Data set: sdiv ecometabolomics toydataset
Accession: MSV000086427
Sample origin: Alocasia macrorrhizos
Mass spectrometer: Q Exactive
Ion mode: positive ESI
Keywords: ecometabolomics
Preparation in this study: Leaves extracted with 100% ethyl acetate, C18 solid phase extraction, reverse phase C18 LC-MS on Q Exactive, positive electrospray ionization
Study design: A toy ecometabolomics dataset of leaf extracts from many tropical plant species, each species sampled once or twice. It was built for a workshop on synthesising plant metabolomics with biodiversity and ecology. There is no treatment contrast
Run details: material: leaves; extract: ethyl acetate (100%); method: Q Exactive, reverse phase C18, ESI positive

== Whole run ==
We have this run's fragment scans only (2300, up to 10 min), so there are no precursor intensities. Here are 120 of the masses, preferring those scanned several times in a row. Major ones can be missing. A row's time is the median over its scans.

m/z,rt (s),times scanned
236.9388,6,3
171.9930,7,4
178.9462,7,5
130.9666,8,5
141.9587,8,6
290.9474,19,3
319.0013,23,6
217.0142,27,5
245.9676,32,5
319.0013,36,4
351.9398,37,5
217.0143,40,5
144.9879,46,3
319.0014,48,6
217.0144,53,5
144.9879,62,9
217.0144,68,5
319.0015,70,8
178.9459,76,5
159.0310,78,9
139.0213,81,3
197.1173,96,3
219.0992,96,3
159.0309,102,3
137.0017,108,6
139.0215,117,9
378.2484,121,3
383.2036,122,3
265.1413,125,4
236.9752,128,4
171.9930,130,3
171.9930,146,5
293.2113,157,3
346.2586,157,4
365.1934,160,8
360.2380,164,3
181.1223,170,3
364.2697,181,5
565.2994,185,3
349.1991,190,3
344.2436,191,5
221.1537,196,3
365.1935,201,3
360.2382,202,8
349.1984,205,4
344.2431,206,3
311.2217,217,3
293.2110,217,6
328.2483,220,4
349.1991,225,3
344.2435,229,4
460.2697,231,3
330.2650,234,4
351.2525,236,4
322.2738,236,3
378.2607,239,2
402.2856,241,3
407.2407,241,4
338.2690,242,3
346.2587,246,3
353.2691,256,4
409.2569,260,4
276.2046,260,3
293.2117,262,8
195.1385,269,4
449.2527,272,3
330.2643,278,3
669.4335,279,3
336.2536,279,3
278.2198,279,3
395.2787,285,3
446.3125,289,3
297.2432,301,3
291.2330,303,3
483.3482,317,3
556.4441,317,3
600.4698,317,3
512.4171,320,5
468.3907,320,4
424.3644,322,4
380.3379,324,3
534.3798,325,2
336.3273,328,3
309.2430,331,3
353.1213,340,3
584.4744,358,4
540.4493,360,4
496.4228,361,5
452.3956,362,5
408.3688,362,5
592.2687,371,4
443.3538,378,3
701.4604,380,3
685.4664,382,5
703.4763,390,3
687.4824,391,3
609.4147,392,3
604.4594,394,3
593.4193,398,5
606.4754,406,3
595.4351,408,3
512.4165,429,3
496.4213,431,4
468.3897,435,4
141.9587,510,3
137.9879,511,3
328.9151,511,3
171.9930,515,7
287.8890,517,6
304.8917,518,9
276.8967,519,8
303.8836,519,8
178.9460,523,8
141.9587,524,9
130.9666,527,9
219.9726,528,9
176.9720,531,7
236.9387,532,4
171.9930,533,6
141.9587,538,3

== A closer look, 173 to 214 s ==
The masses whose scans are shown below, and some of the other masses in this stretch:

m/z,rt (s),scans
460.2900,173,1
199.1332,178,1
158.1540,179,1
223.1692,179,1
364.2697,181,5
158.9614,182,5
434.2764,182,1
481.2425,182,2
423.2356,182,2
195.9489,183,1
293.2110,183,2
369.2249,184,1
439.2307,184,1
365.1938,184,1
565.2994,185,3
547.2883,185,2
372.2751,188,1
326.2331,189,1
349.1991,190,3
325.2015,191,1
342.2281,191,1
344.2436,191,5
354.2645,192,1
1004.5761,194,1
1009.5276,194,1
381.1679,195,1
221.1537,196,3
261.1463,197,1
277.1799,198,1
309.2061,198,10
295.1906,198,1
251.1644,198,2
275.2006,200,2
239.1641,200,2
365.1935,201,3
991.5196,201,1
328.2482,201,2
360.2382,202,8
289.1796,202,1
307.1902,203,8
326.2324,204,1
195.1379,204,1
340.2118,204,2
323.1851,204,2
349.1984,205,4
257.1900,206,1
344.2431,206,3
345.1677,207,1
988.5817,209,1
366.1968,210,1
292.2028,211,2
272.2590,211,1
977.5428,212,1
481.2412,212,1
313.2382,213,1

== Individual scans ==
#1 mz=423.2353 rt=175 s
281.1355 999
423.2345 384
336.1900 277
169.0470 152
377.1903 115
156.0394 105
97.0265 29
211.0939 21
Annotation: Tentative composition C21H36NaO7+. Estimated probability 0.51.
Annotated peaks: 423.2345 C21H36NaO7+ precursor; 281.1355 C13H22NaO5+; 169.0470 C6H10NaO4+

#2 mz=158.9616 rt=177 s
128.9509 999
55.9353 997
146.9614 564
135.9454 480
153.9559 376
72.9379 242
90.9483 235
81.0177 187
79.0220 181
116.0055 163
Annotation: Likely salt cluster ion. Estimated probability 0.80.

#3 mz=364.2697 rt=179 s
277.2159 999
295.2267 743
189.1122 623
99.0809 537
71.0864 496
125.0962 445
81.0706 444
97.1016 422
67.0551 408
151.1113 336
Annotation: C18H38NO6+; most likely C18H34O6 as [M+NH4]+. No structure assigned. Estimated probability 0.93. Class: Fatty Acyls.
Annotated peaks: 189.1122 C9H17O4+; 151.1113 C10H15O+; 125.0962 C8H13O+; 99.0809 C6H11O+; 97.1016 C7H13+; 81.0706 C6H9+; 71.0864 C5H11+; 67.0551 C5H7+

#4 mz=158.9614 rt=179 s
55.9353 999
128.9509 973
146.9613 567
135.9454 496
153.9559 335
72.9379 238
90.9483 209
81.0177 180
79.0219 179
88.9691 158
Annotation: Likely salt cluster ion. Estimated probability 0.80.

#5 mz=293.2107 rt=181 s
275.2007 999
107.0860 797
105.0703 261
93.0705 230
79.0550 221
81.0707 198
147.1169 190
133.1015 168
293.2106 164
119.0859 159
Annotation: The ion is C18H29O3+. Estimated probability 1.00. Class: Fatty Acyls.
Annotated peaks: 293.2106 C18H29O3+ precursor; 275.2007 C18H27O2+ loss of H2O; 147.1169 C11H15+; 133.1015 C10H13+; 119.0859 C9H11+; 107.0860 C8H11+; 105.0703 C8H9+; 93.0705 C7H9+; 81.0707 C6H9+; 79.0550 C6H7+

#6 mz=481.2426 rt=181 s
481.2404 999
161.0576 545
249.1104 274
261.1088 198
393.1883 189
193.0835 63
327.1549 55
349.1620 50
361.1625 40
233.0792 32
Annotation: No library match. Tentative formulas, best first: C23H38NaO9+, score 0.17.

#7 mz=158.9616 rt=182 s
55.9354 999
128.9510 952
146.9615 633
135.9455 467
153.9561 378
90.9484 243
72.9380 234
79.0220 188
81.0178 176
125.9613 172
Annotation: Likely salt cluster ion. Estimated probability 0.80.

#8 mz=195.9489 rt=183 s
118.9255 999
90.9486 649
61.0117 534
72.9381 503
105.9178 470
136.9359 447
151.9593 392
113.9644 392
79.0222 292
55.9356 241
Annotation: Likely inorganic or metal-containing ion. Estimated probability 0.80.

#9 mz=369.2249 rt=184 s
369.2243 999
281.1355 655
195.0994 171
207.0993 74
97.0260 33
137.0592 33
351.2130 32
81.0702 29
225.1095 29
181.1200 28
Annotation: Comes out with scan 3, and the two masses fit one molecule, C18H34O6, as [M+NH4]+ there and [M+Na]+ here. The ion is then C18H34NaO6+.
Annotated peaks: 369.2243 C18H34NaO6+ precursor; 351.2130 C18H32NaO5+ loss of H2O; 281.1355 C13H22NaO5+ loss of C5H12O; 225.1095 C10H18NaO4+; 207.0993 C10H16NaO3+; 195.0994 C9H16NaO3+; 181.1200 C9H18NaO2+; 97.0260 C3H6NaO2+; 81.0702 C6H9+

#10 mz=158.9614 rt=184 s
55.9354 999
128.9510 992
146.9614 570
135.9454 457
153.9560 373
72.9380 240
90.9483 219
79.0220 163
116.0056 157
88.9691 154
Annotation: Likely salt cluster ion. Estimated probability 0.80.

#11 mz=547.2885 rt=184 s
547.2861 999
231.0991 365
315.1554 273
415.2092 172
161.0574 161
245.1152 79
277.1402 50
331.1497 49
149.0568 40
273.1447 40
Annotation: Tentative composition C28H44NaO9+. This ion alone may not settle the call. Estimated probability 0.72.
Annotated peaks: 547.2861 C28H44NaO9+ precursor; 415.2092 C22H32NaO6+; 277.1402 C14H22NaO4+; 245.1152 C13H18NaO3+; 231.0991 C12H16NaO3+; 161.0574 C8H10NaO2+; 149.0568 C7H10NaO2+

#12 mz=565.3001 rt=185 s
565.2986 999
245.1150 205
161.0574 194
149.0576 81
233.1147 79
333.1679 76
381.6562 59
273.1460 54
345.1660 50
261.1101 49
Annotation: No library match. Tentative formulas, best first: C28H46NaO10+, score 0.20.

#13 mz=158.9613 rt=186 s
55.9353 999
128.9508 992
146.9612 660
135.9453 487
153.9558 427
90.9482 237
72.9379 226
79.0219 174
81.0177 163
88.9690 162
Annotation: Likely salt cluster ion. Estimated probability 0.80.

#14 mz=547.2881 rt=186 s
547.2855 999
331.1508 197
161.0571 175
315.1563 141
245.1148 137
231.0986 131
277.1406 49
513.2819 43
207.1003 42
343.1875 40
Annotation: C28H44NaO9+; most likely C28H44O9 as [M+Na]+. No structure assigned. This ion alone may not settle the call. Estimated probability 0.72.
Annotated peaks: 547.2855 C28H44NaO9+ precursor; 343.1875 C19H28NaO4+; 331.1508 C17H24NaO5+; 315.1563 C17H24NaO4+; 277.1406 C14H22NaO4+; 245.1148 C13H18NaO3+; 231.0986 C12H16NaO3+; 207.1003 C10H16NaO3+; 161.0571 C8H10NaO2+

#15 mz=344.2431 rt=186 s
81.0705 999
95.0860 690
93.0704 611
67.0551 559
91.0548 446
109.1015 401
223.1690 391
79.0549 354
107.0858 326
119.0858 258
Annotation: C18H34NO5+; most likely C18H30O5 as [M+NH4]+. No structure assigned. Estimated probability 0.96.
Annotated peaks: 223.1690 C14H23O2+; 119.0858 C9H11+; 109.1015 C8H13+; 107.0858 C8H11+; 95.0860 C7H11+; 93.0704 C7H9+; 91.0548 C7H7+; 81.0705 C6H9+; 79.0549 C6H7+; 67.0551 C5H7+

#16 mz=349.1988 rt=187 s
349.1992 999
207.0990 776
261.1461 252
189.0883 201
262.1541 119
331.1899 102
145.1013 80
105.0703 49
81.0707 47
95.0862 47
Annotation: Elutes with scan 15, and together they fit one molecule, C18H30O5, as [M+NH4]+ there and [M+Na]+ here. That would make the ion C18H30NaO5+.
Annotated peaks: 349.1992 C18H30NaO5+ precursor; 331.1899 C18H28NaO4+ loss of H2O; 261.1461 C14H22NaO3+ loss of C4H8O2; 207.0990 C10H16NaO3+; 189.0883 C10H14NaO2+; 145.1013 C11H13+; 105.0703 C8H9+; 95.0862 C7H11+; 81.0707 C6H9+

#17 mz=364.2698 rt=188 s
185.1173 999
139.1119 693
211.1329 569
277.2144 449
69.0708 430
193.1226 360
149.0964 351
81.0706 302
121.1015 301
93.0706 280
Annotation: Tentative composition C18H38NO6+. Estimated probability 0.69.
Annotated peaks: 193.1226 C12H17O2+; 185.1173 C10H17O3+; 149.0964 C10H13O+; 139.1119 C9H15O+; 121.1015 C9H13+; 93.0706 C7H9+; 81.0706 C6H9+; 69.0708 C5H9+

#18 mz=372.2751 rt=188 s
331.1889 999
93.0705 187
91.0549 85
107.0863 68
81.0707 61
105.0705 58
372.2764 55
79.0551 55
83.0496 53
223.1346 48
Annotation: Tentative composition C20H38NO5+. This ion alone may not settle the call. Much of the strong signal is not assigned to this ion.

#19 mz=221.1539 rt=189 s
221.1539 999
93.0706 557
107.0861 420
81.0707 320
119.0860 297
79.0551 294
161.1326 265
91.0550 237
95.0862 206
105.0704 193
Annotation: The ion is C14H21O2+. Estimated probability 1.00.
Annotated peaks: 221.1539 C14H21O2+ precursor; 161.1326 C12H17+ loss of C2H4O2; 119.0860 C9H11+; 107.0861 C8H11+; 105.0704 C8H9+; 95.0862 C7H11+; 93.0706 C7H9+; 91.0550 C7H7+; 81.0707 C6H9+; 79.0551 C6H7+

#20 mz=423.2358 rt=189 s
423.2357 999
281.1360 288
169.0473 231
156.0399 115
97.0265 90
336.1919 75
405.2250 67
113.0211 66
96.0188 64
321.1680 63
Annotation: C21H36NaO7+; most likely C21H36O7 as [M+Na]+. No structure assigned. Estimated probability 0.82.
Annotated peaks: 423.2357 C21H36NaO7+ precursor; 405.2250 C21H34NaO6+ loss of H2O; 321.1680 C16H26NaO5+; 281.1360 C13H22NaO5+; 169.0473 C6H10NaO4+; 113.0211 C3H6NaO3+; 97.0265 C3H6NaO2+

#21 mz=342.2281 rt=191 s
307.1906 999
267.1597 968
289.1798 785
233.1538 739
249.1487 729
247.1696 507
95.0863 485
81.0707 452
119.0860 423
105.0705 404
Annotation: C18H32NO5+; most likely C18H28O5 as [M+NH4]+. No structure assigned. Estimated probability 0.99.
Annotated peaks: 307.1906 C18H27O4+ loss of H2O + NH3; 289.1798 C18H25O3+ loss of 2 H2O + NH3; 267.1597 C15H23O4+ loss of C3H9NO; 249.1487 C15H21O3+; 247.1696 C16H23O2+; 233.1538 C15H21O2+; 119.0860 C9H11+; 105.0705 C8H9+; 95.0863 C7H11+; 81.0707 C6H9+

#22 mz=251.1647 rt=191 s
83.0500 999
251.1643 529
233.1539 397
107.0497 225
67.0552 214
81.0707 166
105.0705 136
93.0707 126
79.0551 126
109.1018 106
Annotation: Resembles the [M+H]+ spectrum of FA 18:4;O (m/z 293.2111); the precursor differs by -C3H6. Ion C15H23O3+, neutral C15H22O3. Probably C3H6 fewer (shorter chain); the site is not known. Treat the relationship as a lead only.
Annotated peaks: 251.1643 C15H23O3+ precursor; 233.1539 C15H21O2+ loss of H2O; 109.1018 C8H13+; 107.0497 C7H7O+; 105.0705 C8H9+; 93.0707 C7H9+; 83.0500 C5H7O+; 81.0707 C6H9+; 79.0551 C6H7+; 67.0552 C5H7+

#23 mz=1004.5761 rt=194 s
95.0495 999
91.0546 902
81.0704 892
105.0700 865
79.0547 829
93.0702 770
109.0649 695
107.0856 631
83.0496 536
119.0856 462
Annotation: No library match. No formula scored well. Fragments with one fitting formula: 105.0700 C8H9+, 93.0702 C7H9+, 91.0546 C7H7+, 81.0704 C6H9+, 79.0547 C6H7+.

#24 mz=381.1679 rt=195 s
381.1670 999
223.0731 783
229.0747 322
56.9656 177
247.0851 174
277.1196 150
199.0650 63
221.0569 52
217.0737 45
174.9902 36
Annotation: C18H30KO6+; most likely C18H30O6 as [M+K]+. No structure assigned. This ion alone may not settle the call. Estimated probability 0.91.
Annotated peaks: 381.1670 C18H30KO6+ precursor; 277.1196 C14H22KO3+; 223.0731 C10H16KO3+; 221.0569 C10H14KO3+

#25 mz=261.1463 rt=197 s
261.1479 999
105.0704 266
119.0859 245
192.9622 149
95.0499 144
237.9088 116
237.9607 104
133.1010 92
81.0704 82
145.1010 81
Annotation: Tentative composition C14H22NaO3+. Estimated probability 0.67.
Annotated peaks: 261.1479 C14H22NaO3+ precursor; 145.1010 C11H13+; 133.1010 C10H13+; 119.0859 C9H11+; 105.0704 C8H9+; 95.0499 C6H7O+; 81.0704 C6H9+

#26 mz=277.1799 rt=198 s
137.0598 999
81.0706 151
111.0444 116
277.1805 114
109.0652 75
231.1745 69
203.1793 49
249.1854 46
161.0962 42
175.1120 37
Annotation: The ion is C17H25O3+. Estimated probability 1.00.
Annotated peaks: 277.1805 C17H25O3+ precursor; 249.1854 C16H25O2+ loss of CO; 231.1745 C16H23O+ loss of CH2O2; 203.1793 C15H23+ loss of C2H2O3; 161.0962 C11H13O+; 137.0598 C8H9O2+; 111.0444 C6H7O2+; 109.0652 C7H9O+; 81.0706 C6H9+

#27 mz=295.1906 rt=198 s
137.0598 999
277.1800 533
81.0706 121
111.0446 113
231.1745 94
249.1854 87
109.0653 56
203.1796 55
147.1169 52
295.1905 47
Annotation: C17H27O4+; most likely C17H26O4 as [M+H]+. No structure assigned. Estimated probability 0.85.
Annotated peaks: 295.1905 C17H27O4+ precursor; 277.1800 C17H25O3+ loss of H2O; 249.1854 C16H25O2+ loss of CH2O2; 231.1745 C16H23O+ loss of CH2O2 + H2O; 203.1796 C15H23+ loss of C2H4O4; 147.1169 C11H15+; 137.0598 C8H9O2+; 111.0446 C6H7O2+; 109.0653 C7H9O+; 81.0706 C6H9+

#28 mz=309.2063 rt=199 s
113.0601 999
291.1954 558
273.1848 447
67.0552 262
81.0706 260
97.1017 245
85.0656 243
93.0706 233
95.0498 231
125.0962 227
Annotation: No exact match. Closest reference: FA 18:2;O3 ([M+H-2H2O]+ 293.2111), shifted by +15.9949 (+O). That gives C18H29O4+. The scaffold is a hypothesis.
Annotated peaks: 291.1954 C18H27O3+ loss of H2O; 273.1848 C18H25O2+ loss of 2 H2O; 125.0962 C8H13O+; 113.0601 C6H9O2+; 97.1017 C7H13+; 95.0498 C6H7O+; 93.0706 C7H9+; 85.0656 C5H9O+; 81.0706 C6H9+; 67.0552 C5H7+

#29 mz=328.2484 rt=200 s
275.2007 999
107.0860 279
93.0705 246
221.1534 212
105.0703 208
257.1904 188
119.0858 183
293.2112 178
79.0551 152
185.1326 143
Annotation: C18H34NO4+; most likely C18H30O4 as [M+NH4]+. No structure assigned. Estimated probability 0.95.
Annotated peaks: 293.2112 C18H29O3+ loss of H2O + NH3; 275.2007 C18H27O2+ loss of 2 H2O + NH3; 257.1904 C18H25O+; 119.0858 C9H11+; 107.0860 C8H11+; 105.0703 C8H9+; 93.0705 C7H9+; 79.0551 C6H7+

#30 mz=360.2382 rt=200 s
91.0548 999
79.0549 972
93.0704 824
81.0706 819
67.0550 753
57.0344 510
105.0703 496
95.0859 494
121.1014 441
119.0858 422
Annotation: C18H34NO6+; most likely C18H30O6 as [M+NH4]+. No structure assigned. Estimated probability 0.98.
Annotated peaks: 121.1014 C9H13+; 119.0858 C9H11+; 105.0703 C8H9+; 95.0859 C7H11+; 93.0704 C7H9+; 91.0548 C7H7+; 81.0706 C6H9+; 79.0549 C6H7+; 67.0550 C5H7+; 57.0344 C3H5O+

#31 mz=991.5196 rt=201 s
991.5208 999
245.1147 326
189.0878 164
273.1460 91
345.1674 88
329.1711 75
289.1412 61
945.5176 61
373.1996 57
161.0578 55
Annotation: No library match. No formula scored well. Neutral losses: CH2O2 to 945.5176.

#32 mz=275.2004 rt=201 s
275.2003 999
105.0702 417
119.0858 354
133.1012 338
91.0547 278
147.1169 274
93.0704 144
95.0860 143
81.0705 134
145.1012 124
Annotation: The ion is C18H27O2+. Estimated probability 1.00. Class: Fatty Acyls.
Annotated peaks: 275.2003 C18H27O2+ precursor; 147.1169 C11H15+; 145.1012 C11H13+; 133.1012 C10H13+; 119.0858 C9H11+; 105.0702 C8H9+; 95.0860 C7H11+; 93.0704 C7H9+; 91.0547 C7H7+; 81.0705 C6H9+

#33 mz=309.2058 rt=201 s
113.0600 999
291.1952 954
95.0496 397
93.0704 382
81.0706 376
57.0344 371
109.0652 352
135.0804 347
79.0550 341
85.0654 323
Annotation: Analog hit: FA 18:2;O3 | [M+H-2H2O]+ | delta +15.9949 | +O. Ion formula C18H29O4+. The formula is firmer than the structure.
Annotated peaks: 291.1952 C18H27O3+ loss of H2O; 135.0804 C9H11O+; 113.0600 C6H9O2+; 109.0652 C7H9O+; 95.0496 C6H7O+; 93.0704 C7H9+; 85.0654 C5H9O+; 81.0706 C6H9+; 79.0550 C6H7+

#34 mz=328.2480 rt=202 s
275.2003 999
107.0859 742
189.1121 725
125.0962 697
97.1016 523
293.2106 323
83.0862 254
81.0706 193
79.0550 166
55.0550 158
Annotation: C18H34NO4+; most likely C18H30O4 as [M+NH4]+. No structure assigned. Estimated probability 0.96.
Annotated peaks: 293.2106 C18H29O3+ loss of H2O + NH3; 275.2003 C18H27O2+ loss of 2 H2O + NH3; 189.1121 C9H17O4+; 125.0962 C8H13O+; 107.0859 C8H11+; 97.1016 C7H13+; 83.0862 C6H11+; 81.0706 C6H9+; 79.0550 C6H7+; 55.0550 C4H7+

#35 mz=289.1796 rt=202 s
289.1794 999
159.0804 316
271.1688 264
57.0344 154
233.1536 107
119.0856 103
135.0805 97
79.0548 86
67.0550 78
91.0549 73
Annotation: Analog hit: Prostaglandin A1 | CCCCCC(O)C=CC1C=CC(=O)C1CCCCCCC(=O)O | [M+H-H2O]+ | delta -30.0470 | -C2H6. Ion formula C18H25O3+. The link is tentative.
Annotated peaks: 289.1794 C18H25O3+ precursor; 271.1688 C18H23O2+ loss of H2O; 159.0804 C11H11O+; 135.0805 C9H11O+; 119.0856 C9H11+; 91.0549 C7H7+; 79.0548 C6H7+; 67.0550 C5H7+

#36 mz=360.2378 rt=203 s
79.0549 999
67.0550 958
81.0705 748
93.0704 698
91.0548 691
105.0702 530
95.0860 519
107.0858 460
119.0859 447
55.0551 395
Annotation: C18H34NO6+; most likely C18H30O6 as [M+NH4]+. No structure assigned. Estimated probability 0.98.
Annotated peaks: 119.0859 C9H11+; 107.0858 C8H11+; 105.0702 C8H9+; 95.0860 C7H11+; 93.0704 C7H9+; 91.0548 C7H7+; 81.0705 C6H9+; 79.0549 C6H7+; 67.0550 C5H7+; 55.0551 C4H7+

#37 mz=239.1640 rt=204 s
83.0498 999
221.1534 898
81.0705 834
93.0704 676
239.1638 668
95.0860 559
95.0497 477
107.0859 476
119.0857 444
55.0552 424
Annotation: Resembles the [M+H]+ spectrum of FA 18:4;O (m/z 293.2111); the precursor differs by -C4H6. Ion C14H23O3+, neutral C14H22O3. The formula is firmer than the structure.
Annotated peaks: 239.1638 C14H23O3+ precursor; 221.1534 C14H21O2+ loss of H2O; 119.0857 C9H11+; 107.0859 C8H11+; 95.0860 C7H11+; 95.0497 C6H7O+; 93.0704 C7H9+; 83.0498 C5H7O+; 81.0705 C6H9+; 55.0552 C4H7+

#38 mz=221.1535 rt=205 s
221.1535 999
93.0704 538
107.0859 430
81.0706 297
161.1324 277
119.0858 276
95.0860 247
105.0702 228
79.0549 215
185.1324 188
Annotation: Elutes with scan 37, and the two masses fit one molecule, C14H22O3, as [M+H]+ there and [M+H-H2O]+ here. So this ion is probably C14H21O2+.
Annotated peaks: 221.1535 C14H21O2+ precursor; 185.1324 C14H17+ loss of 2 H2O; 161.1324 C12H17+ loss of C2H4O2; 119.0858 C9H11+; 107.0859 C8H11+; 105.0702 C8H9+; 95.0860 C7H11+; 93.0704 C7H9+; 81.0706 C6H9+; 79.0549 C6H7+

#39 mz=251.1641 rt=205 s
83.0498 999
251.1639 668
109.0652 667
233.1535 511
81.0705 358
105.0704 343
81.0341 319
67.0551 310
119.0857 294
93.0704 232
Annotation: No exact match. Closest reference: FA 18:3;O2 ([M+H-H2O]+ 293.2111), shifted by -42.0470 (-C3H6). That gives C15H23O3+. The scaffold is a hypothesis.
Annotated peaks: 251.1639 C15H23O3+ precursor; 233.1535 C15H21O2+ loss of H2O; 119.0857 C9H11+; 109.0652 C7H9O+; 105.0704 C8H9+; 93.0704 C7H9+; 83.0498 C5H7O+; 81.0705 C6H9+; 81.0341 C5H5O+; 67.0551 C5H7+

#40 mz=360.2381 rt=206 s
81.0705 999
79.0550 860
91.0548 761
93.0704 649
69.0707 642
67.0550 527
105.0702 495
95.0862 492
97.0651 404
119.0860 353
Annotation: C18H34NO6+; most likely C18H30O6 as [M+NH4]+. No structure assigned. Estimated probability 0.97.
Annotated peaks: 119.0860 C9H11+; 105.0702 C8H9+; 97.0651 C6H9O+; 95.0862 C7H11+; 93.0704 C7H9+; 91.0548 C7H7+; 81.0705 C6H9+; 79.0550 C6H7+; 69.0707 C5H9+; 67.0550 C5H7+

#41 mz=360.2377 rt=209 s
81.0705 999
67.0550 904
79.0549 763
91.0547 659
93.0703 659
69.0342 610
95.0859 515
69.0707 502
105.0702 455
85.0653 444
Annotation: C18H34NO6+; most likely C18H30O6 as [M+NH4]+. No structure assigned. Estimated probability 0.97.
Annotated peaks: 105.0702 C8H9+; 95.0859 C7H11+; 93.0703 C7H9+; 91.0547 C7H7+; 85.0653 C5H9O+; 81.0705 C6H9+; 79.0549 C6H7+; 69.0707 C5H9+; 69.0342 C4H5O+; 67.0550 C5H7+

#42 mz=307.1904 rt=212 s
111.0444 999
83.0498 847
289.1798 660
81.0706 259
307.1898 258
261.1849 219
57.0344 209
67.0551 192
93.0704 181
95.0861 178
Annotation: A weak lead: FA 18:5;O2, C18H26O4, [M+H]+. Estimated probability 0.52.
Annotated peaks: 307.1898 C18H27O4+ precursor; 289.1798 C18H25O3+ loss of H2O; 261.1849 C17H25O2+ loss of CH2O2; 111.0444 C6H7O2+; 95.0861 C7H11+; 93.0704 C7H9+; 83.0498 C5H7O+; 81.0706 C6H9+; 67.0551 C5H7+; 57.0344 C3H5O+

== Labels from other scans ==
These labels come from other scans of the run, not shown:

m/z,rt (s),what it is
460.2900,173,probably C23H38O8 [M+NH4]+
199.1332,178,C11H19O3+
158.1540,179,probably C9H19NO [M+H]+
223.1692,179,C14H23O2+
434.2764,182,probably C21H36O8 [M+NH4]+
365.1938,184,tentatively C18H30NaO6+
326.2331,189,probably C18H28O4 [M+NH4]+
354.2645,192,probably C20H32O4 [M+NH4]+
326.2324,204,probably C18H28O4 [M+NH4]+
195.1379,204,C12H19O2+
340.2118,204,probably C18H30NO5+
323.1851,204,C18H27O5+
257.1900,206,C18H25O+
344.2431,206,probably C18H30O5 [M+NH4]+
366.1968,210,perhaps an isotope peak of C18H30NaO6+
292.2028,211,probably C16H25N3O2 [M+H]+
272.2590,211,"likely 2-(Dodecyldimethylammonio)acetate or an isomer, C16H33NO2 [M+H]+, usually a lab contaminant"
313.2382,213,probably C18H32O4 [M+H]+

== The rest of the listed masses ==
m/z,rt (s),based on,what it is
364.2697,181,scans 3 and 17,probably C18H34O6 [M+NH4]+
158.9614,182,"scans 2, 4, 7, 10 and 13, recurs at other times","probably a salt cluster ion (perhaps background, or a peak's tail)"
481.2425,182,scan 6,unknown
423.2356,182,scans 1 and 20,probably C21H36O7 [M+Na]+
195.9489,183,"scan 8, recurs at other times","probably an inorganic or metal-containing ion (perhaps background, or a peak's tail)"
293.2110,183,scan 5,C18H29O3+
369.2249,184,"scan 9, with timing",probably [M+Na]+ of the molecule that gives 364.2697 (C18H34O6)
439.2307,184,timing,probably [M+Na]+ of the molecule that gives 434.2764 (C21H36O8)
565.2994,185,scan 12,unknown
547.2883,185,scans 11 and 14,probably C28H44O9 [M+Na]+
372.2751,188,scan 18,tentatively C20H38NO5+ (the spectrum may be mixed)
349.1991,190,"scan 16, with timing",probably [M+Na]+ of the molecule that gives 344.2436 (C18H30O5)
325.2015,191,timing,probably [M+H]+ of the molecule that gives 342.2281 (C18H28O5)
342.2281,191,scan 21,probably C18H28O5 [M+NH4]+
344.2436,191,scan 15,probably C18H30O5 [M+NH4]+
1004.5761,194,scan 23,unknown
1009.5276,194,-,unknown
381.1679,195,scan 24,probably C18H30O6 [M+K]+
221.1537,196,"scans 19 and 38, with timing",probably [M+H-H2O]+ of the molecule that gives 239.1641 (C14H22O3)
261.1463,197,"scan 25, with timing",probably [M+Na]+ of the molecule that gives 239.1641 (C14H22O3)
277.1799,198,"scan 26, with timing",probably [M+H-H2O]+ of the molecule that gives 295.1906 (C17H26O4)
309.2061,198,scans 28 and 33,C18H29O4+
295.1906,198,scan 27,probably C17H26O4 [M+H]+
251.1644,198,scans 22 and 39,probably C15H22O3 [M+H]+
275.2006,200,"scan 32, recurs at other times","C18H27O2+ (perhaps background, or a peak's tail)"
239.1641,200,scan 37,probably C14H22O3 [M+H]+
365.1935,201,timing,probably [M+Na]+ of the molecule that gives 360.2382 (C18H30O6)
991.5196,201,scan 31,unknown
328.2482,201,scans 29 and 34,probably C18H30O4 [M+NH4]+
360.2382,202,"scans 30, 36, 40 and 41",probably C18H30O6 [M+NH4]+
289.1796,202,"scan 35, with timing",probably [M+H-H2O]+ of the molecule that gives 307.1902 (tentatively FA 18:5;O2)
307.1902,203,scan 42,"tentatively FA 18:5;O2, C18H26O4 [M+H]+"
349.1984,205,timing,probably [M+Na]+ of the molecule that gives 344.2431 (C18H30O5)
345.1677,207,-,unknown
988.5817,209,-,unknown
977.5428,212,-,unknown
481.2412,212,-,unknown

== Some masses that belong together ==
- At 181 s, 2 masses probably come from one molecule, C18H34O6: 364.2697 [M+NH4]+ and 369.2249 [M+Na]+.
- At 182 s, 2 masses probably come from one molecule, C21H36O8: 434.2764 [M+NH4]+ and 439.2307 [M+Na]+.
- At 191 s, 2 masses probably come from one molecule, C18H28O5: 342.2281 [M+NH4]+ and 325.2015 [M+H]+.
- At 191 s, 2 masses probably come from one molecule, C18H30O5: 344.2436 [M+NH4]+ and 349.1991 [M+Na]+.
- At 198 s, 2 masses probably come from one molecule, C17H26O4: 295.1906 [M+H]+ and 277.1799 [M+H-H2O]+.
- At 200 s, 3 masses probably come from one molecule, C14H22O3: 239.1641 [M+H]+, 261.1463 [M+Na]+ and 221.1537 [M+H-H2O]+.
- At 202 s, 2 masses probably come from one molecule, C18H30O6: 360.2382 [M+NH4]+ and 365.1935 [M+Na]+.
- At 203 s, 2 masses probably come from one molecule, tentatively FA 18:5;O2 (C18H26O4): 307.1902 [M+H]+ and 289.1796 [M+H-H2O]+.
- At 206 s, 2 masses probably come from one molecule, C18H30O5: 344.2431 [M+NH4]+ and 349.1984 [M+Na]+.